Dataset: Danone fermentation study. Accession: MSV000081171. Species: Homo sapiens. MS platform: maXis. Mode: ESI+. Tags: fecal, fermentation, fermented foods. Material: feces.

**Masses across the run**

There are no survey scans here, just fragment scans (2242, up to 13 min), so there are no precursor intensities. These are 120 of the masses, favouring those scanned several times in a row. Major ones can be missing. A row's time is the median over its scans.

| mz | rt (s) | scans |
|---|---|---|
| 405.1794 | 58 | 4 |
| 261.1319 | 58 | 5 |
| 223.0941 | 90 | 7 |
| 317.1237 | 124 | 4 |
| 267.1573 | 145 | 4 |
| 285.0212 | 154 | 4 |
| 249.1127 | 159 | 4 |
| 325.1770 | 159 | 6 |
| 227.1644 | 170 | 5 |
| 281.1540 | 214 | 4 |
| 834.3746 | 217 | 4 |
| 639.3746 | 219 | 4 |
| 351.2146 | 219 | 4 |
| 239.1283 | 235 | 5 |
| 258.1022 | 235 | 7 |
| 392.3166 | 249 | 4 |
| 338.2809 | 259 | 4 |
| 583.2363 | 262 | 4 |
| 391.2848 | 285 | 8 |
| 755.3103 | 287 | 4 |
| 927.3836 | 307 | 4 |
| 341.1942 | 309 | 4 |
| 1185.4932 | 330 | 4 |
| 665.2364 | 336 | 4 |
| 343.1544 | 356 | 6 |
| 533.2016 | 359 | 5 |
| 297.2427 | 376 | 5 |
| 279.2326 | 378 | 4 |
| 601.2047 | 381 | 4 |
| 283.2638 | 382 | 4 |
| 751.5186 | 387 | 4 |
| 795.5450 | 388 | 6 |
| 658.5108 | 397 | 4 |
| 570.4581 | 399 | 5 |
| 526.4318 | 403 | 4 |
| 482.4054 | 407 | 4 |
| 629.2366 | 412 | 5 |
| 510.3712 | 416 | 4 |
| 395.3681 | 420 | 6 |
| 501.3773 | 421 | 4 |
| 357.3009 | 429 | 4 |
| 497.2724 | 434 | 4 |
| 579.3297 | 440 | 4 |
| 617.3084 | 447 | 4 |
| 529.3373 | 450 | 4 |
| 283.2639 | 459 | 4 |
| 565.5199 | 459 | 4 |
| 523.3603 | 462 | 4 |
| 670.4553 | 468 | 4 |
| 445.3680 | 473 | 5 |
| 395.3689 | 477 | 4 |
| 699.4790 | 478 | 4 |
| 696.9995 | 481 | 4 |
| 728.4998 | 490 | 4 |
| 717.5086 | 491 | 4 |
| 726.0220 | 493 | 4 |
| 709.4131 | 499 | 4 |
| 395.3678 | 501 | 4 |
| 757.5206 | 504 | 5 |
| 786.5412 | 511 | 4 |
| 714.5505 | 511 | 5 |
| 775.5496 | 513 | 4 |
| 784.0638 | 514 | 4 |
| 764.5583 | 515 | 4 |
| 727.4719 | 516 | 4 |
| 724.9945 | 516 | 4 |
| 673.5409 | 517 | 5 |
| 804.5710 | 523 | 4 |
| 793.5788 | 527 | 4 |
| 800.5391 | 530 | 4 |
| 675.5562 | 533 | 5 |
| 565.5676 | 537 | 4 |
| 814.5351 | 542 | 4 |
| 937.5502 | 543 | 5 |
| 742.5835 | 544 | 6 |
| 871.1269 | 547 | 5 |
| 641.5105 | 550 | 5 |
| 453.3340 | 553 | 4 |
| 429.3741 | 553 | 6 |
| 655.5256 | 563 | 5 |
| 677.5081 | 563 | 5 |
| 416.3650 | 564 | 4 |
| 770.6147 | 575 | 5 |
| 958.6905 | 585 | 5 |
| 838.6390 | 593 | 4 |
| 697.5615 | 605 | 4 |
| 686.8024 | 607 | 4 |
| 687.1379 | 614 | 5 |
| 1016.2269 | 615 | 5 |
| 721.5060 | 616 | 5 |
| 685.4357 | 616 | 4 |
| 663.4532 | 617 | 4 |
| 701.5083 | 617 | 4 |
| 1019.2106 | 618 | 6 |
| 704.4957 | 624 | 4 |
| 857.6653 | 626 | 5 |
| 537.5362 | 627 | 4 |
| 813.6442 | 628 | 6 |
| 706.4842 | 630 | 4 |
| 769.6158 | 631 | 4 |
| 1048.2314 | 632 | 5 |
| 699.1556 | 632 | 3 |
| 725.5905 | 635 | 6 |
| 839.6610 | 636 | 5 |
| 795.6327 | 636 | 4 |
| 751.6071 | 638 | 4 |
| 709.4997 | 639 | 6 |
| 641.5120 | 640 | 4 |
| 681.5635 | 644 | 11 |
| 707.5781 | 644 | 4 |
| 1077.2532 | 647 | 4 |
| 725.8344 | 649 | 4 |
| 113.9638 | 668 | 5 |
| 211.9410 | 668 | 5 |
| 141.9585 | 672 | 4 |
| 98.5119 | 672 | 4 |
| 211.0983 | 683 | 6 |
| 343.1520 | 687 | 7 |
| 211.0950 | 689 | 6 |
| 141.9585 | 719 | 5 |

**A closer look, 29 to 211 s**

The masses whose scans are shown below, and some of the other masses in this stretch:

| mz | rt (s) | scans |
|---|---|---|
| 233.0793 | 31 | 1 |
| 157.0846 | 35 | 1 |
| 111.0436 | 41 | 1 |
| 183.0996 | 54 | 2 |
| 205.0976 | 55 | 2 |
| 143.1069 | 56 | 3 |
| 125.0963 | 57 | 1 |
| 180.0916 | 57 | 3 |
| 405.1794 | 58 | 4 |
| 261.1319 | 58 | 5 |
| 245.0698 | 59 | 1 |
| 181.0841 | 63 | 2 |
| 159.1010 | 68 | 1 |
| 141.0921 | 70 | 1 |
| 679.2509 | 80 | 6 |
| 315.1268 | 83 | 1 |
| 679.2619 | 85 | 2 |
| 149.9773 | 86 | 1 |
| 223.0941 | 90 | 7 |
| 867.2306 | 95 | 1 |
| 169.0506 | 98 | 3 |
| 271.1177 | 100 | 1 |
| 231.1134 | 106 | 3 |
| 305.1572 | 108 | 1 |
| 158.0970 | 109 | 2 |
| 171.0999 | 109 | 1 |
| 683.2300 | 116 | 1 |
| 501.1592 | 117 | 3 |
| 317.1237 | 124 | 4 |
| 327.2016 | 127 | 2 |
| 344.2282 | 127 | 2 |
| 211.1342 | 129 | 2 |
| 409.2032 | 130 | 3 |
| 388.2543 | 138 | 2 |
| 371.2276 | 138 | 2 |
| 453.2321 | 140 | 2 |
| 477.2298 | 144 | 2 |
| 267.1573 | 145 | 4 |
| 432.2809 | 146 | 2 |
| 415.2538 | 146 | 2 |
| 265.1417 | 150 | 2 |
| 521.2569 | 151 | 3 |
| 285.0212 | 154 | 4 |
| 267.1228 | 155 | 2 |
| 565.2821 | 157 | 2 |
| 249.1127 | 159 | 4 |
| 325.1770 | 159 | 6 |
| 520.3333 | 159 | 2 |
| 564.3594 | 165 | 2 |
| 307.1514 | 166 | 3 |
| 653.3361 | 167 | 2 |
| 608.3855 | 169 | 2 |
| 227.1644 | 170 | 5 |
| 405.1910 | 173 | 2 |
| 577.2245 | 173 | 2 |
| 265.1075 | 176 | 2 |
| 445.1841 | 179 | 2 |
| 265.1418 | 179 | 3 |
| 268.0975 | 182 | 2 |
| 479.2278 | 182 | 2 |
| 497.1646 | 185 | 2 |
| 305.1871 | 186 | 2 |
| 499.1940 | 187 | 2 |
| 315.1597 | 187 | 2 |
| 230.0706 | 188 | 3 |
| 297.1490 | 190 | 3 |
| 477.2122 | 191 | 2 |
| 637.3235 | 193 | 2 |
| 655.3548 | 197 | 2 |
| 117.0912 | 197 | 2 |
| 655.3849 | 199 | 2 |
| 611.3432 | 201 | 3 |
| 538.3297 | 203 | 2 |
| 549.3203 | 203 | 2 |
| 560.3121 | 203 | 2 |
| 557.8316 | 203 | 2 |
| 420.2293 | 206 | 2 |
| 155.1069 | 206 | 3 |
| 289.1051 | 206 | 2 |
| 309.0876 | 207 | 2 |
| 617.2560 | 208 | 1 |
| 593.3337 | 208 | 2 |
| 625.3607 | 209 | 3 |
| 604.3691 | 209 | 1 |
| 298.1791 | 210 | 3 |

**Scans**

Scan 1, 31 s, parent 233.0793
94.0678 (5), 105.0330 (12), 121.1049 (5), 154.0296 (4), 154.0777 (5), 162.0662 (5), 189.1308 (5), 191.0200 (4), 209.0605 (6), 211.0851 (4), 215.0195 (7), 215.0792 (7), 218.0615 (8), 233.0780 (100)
Ion formula probably C11H14NaO4+. This scan alone may not settle the call.

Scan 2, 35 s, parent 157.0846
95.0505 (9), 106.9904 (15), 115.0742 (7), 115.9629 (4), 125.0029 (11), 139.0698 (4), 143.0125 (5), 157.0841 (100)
Ion formula probably C6H14NaO3+. The call may need more than this one scan.

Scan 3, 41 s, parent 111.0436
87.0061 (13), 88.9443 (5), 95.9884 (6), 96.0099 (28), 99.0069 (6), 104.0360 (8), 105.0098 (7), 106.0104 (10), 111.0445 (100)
Ion formula probably C6H7O2+. This scan alone may not settle the call.

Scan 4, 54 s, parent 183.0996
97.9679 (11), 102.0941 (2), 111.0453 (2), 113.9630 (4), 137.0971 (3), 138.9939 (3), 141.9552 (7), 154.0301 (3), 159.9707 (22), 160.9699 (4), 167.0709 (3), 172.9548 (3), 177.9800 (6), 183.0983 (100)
Likely inorganic or metal-containing ion.

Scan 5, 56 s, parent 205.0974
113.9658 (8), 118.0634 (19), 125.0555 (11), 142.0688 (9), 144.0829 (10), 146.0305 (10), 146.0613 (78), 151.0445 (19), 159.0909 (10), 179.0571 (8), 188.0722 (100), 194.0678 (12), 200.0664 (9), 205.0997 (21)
Likely formula C11H12N2O2 ([M+H]+, ion C11H13N2O2+).

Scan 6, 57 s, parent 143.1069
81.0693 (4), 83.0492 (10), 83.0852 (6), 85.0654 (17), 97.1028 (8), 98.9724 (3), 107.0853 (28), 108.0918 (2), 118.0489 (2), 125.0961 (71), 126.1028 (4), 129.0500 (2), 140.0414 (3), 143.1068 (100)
Likely formula C8H14O2 ([M+H]+, ion C8H15O2+).
Peak assignments: 143.1068 C8H15O2+ precursor; 125.0961 C8H13O+ (loss of H2O); 107.0853 C8H11+ (loss of 2 H2O); 85.0654 C5H9O+ (loss of C3H6O); 83.0852 C6H11+ (loss of C2H4O2); 83.0492 C5H7O+ (loss of C3H8O); 81.0693 C6H9+ (loss of C2H6O2)

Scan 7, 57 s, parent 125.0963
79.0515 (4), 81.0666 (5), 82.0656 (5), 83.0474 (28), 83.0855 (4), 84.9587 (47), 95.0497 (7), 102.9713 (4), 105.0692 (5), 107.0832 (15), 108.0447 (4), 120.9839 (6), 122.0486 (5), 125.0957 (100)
The ion is C8H13O+. This scan alone may not settle the call.

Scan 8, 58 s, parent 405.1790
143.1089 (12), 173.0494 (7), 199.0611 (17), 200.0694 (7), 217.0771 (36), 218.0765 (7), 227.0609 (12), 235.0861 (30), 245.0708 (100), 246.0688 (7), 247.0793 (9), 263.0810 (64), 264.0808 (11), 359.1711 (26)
Ion formula probably C24H25N2O4+. This scan alone may not settle the call.
Peak assignments: 263.0810 C16H11N2O2+ (loss of C8H14O2); 245.0708 C16H9N2O+ (loss of C8H16O3); 235.0861 C15H11N2O+ (loss of C9H14O3); 217.0771 C15H9N2+ (loss of C9H16O4)

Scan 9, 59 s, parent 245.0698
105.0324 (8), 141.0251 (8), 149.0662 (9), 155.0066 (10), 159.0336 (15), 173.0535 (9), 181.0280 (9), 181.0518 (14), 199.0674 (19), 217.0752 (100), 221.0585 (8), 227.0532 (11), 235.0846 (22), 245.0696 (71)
Likely metal adduct ion. This scan alone may not settle the call.

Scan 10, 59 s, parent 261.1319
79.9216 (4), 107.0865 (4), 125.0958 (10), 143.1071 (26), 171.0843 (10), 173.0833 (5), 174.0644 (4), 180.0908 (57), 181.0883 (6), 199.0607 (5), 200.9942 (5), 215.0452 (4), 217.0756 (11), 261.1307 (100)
Ion formula probably C10H22NaO6+. This ion alone may not settle the call.

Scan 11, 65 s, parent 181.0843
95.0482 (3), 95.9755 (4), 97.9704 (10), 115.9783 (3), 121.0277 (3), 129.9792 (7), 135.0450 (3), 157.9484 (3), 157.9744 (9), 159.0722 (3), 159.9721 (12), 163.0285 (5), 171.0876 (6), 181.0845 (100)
Likely inorganic or metal-containing ion. This scan alone may not settle the call.

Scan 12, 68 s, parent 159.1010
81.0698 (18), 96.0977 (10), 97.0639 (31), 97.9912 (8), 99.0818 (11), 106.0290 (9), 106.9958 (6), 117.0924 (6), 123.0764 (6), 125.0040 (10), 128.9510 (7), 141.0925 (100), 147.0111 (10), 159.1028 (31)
The ion is C8H15O3+. This scan alone may not settle the call.

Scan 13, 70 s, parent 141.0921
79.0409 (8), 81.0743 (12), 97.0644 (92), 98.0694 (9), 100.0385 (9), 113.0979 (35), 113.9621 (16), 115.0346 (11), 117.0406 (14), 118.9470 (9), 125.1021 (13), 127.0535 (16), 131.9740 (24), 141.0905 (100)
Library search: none. Formula: undetermined. Neutral losses: CO to 113.0979.

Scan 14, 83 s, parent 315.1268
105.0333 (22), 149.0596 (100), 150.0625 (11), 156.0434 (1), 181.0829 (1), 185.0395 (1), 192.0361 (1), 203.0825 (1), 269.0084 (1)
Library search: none. Tentative formulas, best first: C17H20N2O2P+ 0.12.

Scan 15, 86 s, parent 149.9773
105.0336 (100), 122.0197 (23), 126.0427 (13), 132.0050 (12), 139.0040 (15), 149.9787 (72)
Ion formula probably C4H5ClNOS+.

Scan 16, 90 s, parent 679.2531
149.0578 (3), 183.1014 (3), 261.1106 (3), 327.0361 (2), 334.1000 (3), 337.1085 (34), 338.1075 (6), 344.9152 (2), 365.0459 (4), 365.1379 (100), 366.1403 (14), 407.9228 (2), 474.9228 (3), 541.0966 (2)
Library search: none. Tentative formulas, best first: C38H40NaO10+ 0.12.

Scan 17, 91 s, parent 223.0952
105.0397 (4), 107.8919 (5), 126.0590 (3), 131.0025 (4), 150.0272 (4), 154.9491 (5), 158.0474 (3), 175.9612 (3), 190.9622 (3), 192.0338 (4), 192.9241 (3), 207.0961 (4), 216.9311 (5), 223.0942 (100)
Ion formula probably C10H16NaO4+. This scan alone may not settle the call.

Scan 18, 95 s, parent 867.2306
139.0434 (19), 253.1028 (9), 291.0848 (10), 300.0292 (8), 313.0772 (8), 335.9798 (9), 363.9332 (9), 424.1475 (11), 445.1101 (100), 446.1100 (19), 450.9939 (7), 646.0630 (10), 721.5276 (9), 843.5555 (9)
Ion formula probably C40H44NaO20+.
Peak assignments: 445.1101 C20H22NaO10+; 313.0772 C10H17O11+; 291.0848 C13H16NaO6+

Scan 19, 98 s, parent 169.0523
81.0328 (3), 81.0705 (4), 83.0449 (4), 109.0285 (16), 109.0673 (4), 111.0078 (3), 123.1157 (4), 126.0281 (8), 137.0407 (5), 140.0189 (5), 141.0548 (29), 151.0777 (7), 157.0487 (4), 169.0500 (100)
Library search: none. Formula: undetermined. Fragments with one fitting formula: 81.0705 C6H9+.

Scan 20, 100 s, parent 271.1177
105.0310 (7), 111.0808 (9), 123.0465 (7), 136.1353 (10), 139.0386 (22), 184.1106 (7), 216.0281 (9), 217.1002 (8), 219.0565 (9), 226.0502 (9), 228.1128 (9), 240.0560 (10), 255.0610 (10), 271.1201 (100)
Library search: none. Formula: undetermined. Neutral losses: HNCO to 228.1128. Fragments with one fitting formula: 111.0808 C7H11O+.

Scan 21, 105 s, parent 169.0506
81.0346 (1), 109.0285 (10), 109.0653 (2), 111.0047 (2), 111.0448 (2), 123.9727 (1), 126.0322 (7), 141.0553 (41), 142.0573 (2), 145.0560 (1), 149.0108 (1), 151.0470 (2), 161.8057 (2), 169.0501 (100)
Tentatively 2,6-Dimethoxyquinone, COC1=CC(=O)C=C(OC)C1=O (C8H8O4, [M+H]+). This scan alone may not settle the call.
Peak assignments: 169.0501 C8H9O4+ precursor; 141.0553 C7H9O3+ (loss of CO); 126.0322 C6H6O3+•; 109.0285 C6H5O2+ (loss of C2H4O2)
Possible structures for C8H8O4 [M+H]+ (probability): 2,6-Dimethoxyquinone, COC1=CC(=O)C=C(OC)C1=O 0.64; 2,5-Dimethoxy-1,4-benzoquinone, COC1=CC(=O)C(OC)=CC1=O 0.07; 3,5-dimethoxycyclohexa-3,5-diene-1,2-dione, COC1=CC(=O)C(=O)C(OC)=C1 0.03; 4,5-dimethoxycyclohexa-3,5-diene-1,2-dione, COC1=CC(=O)C(=O)C=C1OC 0.03; not listed 0.23

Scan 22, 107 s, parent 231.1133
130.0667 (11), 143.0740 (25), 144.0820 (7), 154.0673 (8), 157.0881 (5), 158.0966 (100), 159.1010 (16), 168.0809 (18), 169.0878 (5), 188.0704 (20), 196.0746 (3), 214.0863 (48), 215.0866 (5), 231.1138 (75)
Likely Tetrahydroharman-3-carboxylic acid, CC1NC(C(=O)O)Cc2c1[nH]c1ccccc21 (C13H14N2O2, [M+H]+). Class: Harmala alkaloids.
Peak assignments: 231.1138 C13H15N2O2+ precursor; 214.0863 C13H12NO2+ (loss of NH3); 188.0704 C11H10NO2+ (loss of C2H5N); 168.0809 C12H10N+ (loss of CH5NO2); 158.0966 C11H12N+ (loss of C2H3NO2); 143.0740 C10H9N+•
Possible structures for C13H14N2O2 [M+H]+ (probability): Tetrahydroharman-3-carboxylic acid, CC1NC(C(=O)O)Cc2c1[nH]c1ccccc21 0.73; not listed 0.27

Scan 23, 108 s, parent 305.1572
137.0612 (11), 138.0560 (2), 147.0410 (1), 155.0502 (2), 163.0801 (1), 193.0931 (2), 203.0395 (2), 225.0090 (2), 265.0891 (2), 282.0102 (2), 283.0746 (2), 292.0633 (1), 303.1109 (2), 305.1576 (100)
The ion is C12H26NaO7+. This ion alone may not settle the call.

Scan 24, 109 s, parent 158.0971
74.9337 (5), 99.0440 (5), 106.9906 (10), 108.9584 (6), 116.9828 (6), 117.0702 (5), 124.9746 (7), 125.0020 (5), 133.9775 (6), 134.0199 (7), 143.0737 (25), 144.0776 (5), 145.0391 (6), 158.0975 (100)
The ion is C11H12N+. This scan alone may not settle the call.

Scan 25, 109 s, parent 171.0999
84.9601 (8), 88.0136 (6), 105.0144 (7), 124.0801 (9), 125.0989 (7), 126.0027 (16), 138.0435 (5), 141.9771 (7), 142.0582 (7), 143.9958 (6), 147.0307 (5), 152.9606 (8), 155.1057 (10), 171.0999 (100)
Ion formula probably C7H16NaO3+. This scan alone may not settle the call.

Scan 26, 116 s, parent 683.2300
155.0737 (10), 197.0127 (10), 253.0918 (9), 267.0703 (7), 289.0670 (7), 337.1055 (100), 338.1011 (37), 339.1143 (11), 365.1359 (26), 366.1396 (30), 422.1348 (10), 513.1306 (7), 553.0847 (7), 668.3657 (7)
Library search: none. Tentative formulas, best first: C30H39N2O16+ 0.28.

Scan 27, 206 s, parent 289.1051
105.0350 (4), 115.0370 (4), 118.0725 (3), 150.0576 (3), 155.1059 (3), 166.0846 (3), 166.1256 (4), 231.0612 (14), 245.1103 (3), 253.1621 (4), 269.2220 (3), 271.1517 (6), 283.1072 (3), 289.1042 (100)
Ion formula probably C14H18NaO5+. This scan alone may not settle the call.

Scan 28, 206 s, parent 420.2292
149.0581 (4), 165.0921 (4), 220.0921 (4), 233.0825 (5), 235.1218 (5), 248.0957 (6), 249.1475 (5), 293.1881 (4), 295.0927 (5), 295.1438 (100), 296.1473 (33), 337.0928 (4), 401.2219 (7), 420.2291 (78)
Likely formula C25H29N3O3 ([M+H]+, ion C25H30N3O3+).
Peak assignments: 420.2291 C25H30N3O3+ precursor; 295.1438 C18H19N2O2+ (loss of C7H11NO)

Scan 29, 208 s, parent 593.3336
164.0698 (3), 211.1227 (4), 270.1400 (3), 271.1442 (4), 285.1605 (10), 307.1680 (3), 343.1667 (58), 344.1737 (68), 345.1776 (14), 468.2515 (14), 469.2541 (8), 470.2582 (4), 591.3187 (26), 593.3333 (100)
Likely formula C33H44N4O6 ([M+H]+, ion C33H45N4O6+).
Peak assignments: 593.3333 C33H45N4O6+ precursor; 344.1737 C19H24N2O4+•; 343.1667 C19H23N2O4+; 285.1605 C17H21N2O2+; 271.1442 C16H19N2O2+; 211.1227 C14H15N2+
Possible structures for C33H44N4O6 [M+H]+ (probability): CCC1=C(C)C(=O)NC1CC1=NC(=Cc2[nH]c(CC3NC(=O)C(CC)C3C)c(C)c2CCC(=O)O)C(CCC(=O)O)=C1C (in silico) 0.12; CCC=C(C)C(Cc1[nH]c(C=C2N=C(CC3NC(=O)C(C)=C3CC)C(C)=C2CCC(=O)O)c(CCC(=O)O)c1C)NC=O 0.04; not listed 0.84

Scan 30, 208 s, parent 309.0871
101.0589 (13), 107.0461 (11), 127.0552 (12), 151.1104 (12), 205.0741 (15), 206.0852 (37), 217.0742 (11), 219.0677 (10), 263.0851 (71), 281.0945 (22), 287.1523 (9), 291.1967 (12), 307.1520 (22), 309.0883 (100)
Ion formula probably C17H13N2O4+.

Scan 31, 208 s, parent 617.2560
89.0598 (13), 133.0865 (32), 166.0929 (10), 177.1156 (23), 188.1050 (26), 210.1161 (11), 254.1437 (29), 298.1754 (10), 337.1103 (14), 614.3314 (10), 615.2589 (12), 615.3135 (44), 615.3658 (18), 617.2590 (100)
Ion formula probably C30H42NaO12+. This scan alone may not settle the call.

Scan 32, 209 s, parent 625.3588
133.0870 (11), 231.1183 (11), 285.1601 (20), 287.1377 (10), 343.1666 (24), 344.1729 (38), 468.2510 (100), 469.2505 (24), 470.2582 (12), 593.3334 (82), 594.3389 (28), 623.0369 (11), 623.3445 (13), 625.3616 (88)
Likely formula C34H48N4O7 ([M+H]+, ion C34H49N4O7+). Class: Tetrapyrroles and derivatives. This scan alone may not settle the call.
Peak assignments: 625.3616 C34H49N4O7+ precursor; 593.3334 C33H45N4O6+ (loss of CH4O); 344.1729 C19H24N2O4+•; 343.1666 C19H23N2O4+; 287.1377 C16H19N2O3+; 285.1601 C17H21N2O2+

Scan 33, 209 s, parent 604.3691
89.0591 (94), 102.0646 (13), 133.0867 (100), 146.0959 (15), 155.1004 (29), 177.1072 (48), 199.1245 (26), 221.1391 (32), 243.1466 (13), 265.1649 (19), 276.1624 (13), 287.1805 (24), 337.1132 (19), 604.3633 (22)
The ion is C30H54NO11+. This scan alone may not settle the call.
Peak assignments: 604.3633 C30H54NO11+ precursor; 337.1132 C13H21O10+; 287.1805 C22H23+; 265.1649 C12H25O6+; 221.1391 C10H21O5+; 146.0959 C10H12N+; 133.0867 C6H13O3+; 89.0591 C4H9O2+

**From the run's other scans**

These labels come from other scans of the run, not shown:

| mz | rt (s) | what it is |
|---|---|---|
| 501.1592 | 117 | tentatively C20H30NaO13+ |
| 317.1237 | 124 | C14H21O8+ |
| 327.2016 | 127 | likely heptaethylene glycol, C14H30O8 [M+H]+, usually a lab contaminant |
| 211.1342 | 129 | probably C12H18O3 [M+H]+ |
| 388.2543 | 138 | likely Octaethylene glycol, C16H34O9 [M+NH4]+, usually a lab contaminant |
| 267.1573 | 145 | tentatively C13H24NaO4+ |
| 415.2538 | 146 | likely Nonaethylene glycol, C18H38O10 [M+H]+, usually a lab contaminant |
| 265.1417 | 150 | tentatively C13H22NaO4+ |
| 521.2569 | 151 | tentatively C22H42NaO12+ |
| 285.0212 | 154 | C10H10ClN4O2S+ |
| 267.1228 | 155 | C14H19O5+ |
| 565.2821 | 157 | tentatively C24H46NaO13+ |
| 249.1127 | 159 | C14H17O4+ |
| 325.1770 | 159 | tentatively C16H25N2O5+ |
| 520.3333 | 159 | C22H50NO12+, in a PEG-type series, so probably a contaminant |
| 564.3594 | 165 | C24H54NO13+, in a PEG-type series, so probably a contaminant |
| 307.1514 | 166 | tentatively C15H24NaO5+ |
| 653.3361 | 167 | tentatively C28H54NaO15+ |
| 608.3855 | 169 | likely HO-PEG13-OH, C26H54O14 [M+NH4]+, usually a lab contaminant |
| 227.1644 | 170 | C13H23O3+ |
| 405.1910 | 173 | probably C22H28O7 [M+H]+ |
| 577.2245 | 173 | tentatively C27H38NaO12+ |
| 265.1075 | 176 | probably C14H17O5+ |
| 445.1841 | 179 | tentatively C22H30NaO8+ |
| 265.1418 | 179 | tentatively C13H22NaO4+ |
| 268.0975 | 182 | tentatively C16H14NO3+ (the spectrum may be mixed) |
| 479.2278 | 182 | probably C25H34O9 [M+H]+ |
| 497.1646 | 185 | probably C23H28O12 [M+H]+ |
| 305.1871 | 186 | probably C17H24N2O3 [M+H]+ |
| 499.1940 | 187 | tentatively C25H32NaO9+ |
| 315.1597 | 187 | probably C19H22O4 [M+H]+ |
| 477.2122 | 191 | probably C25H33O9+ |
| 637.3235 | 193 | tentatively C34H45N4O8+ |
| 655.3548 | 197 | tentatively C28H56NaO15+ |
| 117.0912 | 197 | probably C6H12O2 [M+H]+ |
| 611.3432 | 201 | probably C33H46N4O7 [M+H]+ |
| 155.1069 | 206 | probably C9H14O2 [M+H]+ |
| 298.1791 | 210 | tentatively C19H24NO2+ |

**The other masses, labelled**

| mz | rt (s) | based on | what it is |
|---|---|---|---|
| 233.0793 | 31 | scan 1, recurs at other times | tentatively C11H14NaO4+ (perhaps background, or a peak's tail) |
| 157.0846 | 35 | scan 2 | tentatively C6H14NaO3+ |
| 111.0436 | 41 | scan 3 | tentatively C6H7O2+ |
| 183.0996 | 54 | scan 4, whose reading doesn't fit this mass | not assigned |
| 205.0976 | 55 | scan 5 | probably C11H12N2O2 [M+H]+ |
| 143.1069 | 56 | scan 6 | probably C8H14O2 [M+H]+ |
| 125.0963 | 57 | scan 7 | probably C8H13O+ |
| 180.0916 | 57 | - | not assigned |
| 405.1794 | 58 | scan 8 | tentatively C24H25N2O4+ |
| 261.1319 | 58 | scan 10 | tentatively C10H22NaO6+ |
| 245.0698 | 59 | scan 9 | probably a metal adduct ion |
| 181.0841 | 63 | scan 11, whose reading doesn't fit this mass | not assigned |
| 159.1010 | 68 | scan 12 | probably C8H15O3+ |
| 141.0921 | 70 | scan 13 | not assigned |
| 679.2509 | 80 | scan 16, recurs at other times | not assigned (perhaps background, or a peak's tail) |
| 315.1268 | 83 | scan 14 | not assigned |
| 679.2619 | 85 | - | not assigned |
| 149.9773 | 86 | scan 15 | tentatively C4H5ClNOS+ |
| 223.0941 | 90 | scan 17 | tentatively C10H16NaO4+ |
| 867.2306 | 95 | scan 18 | tentatively C40H44NaO20+ |
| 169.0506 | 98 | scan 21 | tentatively 2,6-Dimethoxyquinone, C8H8O4 [M+H]+ |
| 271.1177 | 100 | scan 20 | not assigned |
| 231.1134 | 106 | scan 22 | likely Tetrahydroharman-3-carboxylic acid, C13H14N2O2 [M+H]+ |
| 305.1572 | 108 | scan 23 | probably C12H26NaO7+ |
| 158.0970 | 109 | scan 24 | probably C11H12N+ |
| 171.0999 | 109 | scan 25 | tentatively C7H16NaO3+ |
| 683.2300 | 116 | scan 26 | not assigned |
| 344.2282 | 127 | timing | probably [M+NH4]+ of the molecule that gives 327.2016 (likely heptaethylene glycol), usually a lab contaminant |
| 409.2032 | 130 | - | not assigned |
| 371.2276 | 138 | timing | probably [M+H]+ of the molecule that gives 388.2543 (likely Octaethylene glycol), usually a lab contaminant |
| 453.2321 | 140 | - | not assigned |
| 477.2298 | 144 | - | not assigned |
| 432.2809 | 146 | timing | probably [M+NH4]+ of the molecule that gives 415.2538 (likely Nonaethylene glycol), usually a lab contaminant |
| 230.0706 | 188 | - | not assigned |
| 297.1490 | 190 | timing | probably [M+H-H2O]+ of the molecule that gives 315.1597 (C19H22O4) |
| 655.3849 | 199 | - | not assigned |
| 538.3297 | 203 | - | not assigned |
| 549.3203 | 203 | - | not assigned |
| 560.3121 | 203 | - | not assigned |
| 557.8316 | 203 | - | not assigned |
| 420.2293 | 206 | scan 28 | probably C25H29N3O3 [M+H]+ |
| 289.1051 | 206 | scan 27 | tentatively C14H18NaO5+ |
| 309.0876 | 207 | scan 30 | tentatively C17H13N2O4+ |
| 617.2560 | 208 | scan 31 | tentatively C30H42NaO12+ |
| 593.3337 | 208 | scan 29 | probably C33H44N4O6 [M+H]+ |
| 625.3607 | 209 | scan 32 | probably C34H48N4O7 [M+H]+ |
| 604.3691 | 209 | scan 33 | probably C30H54NO11+ |

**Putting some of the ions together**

- At 127 s, 2 masses probably come from one molecule, likely heptaethylene glycol (C14H30O8), usually a lab contaminant: 327.2016 [M+H]+ and 344.2282 [M+NH4]+.
- At 138 s, 2 masses probably come from one molecule, likely Octaethylene glycol (C16H34O9), usually a lab contaminant: 388.2543 [M+NH4]+ and 371.2276 [M+H]+.
- At 146 s, 2 masses probably come from one molecule, likely Nonaethylene glycol (C18H38O10), usually a lab contaminant: 415.2538 [M+H]+ and 432.2809 [M+NH4]+.
- At 187 s, 2 masses probably come from one molecule, C19H22O4: 315.1597 [M+H]+ and 297.1490 [M+H-H2O]+.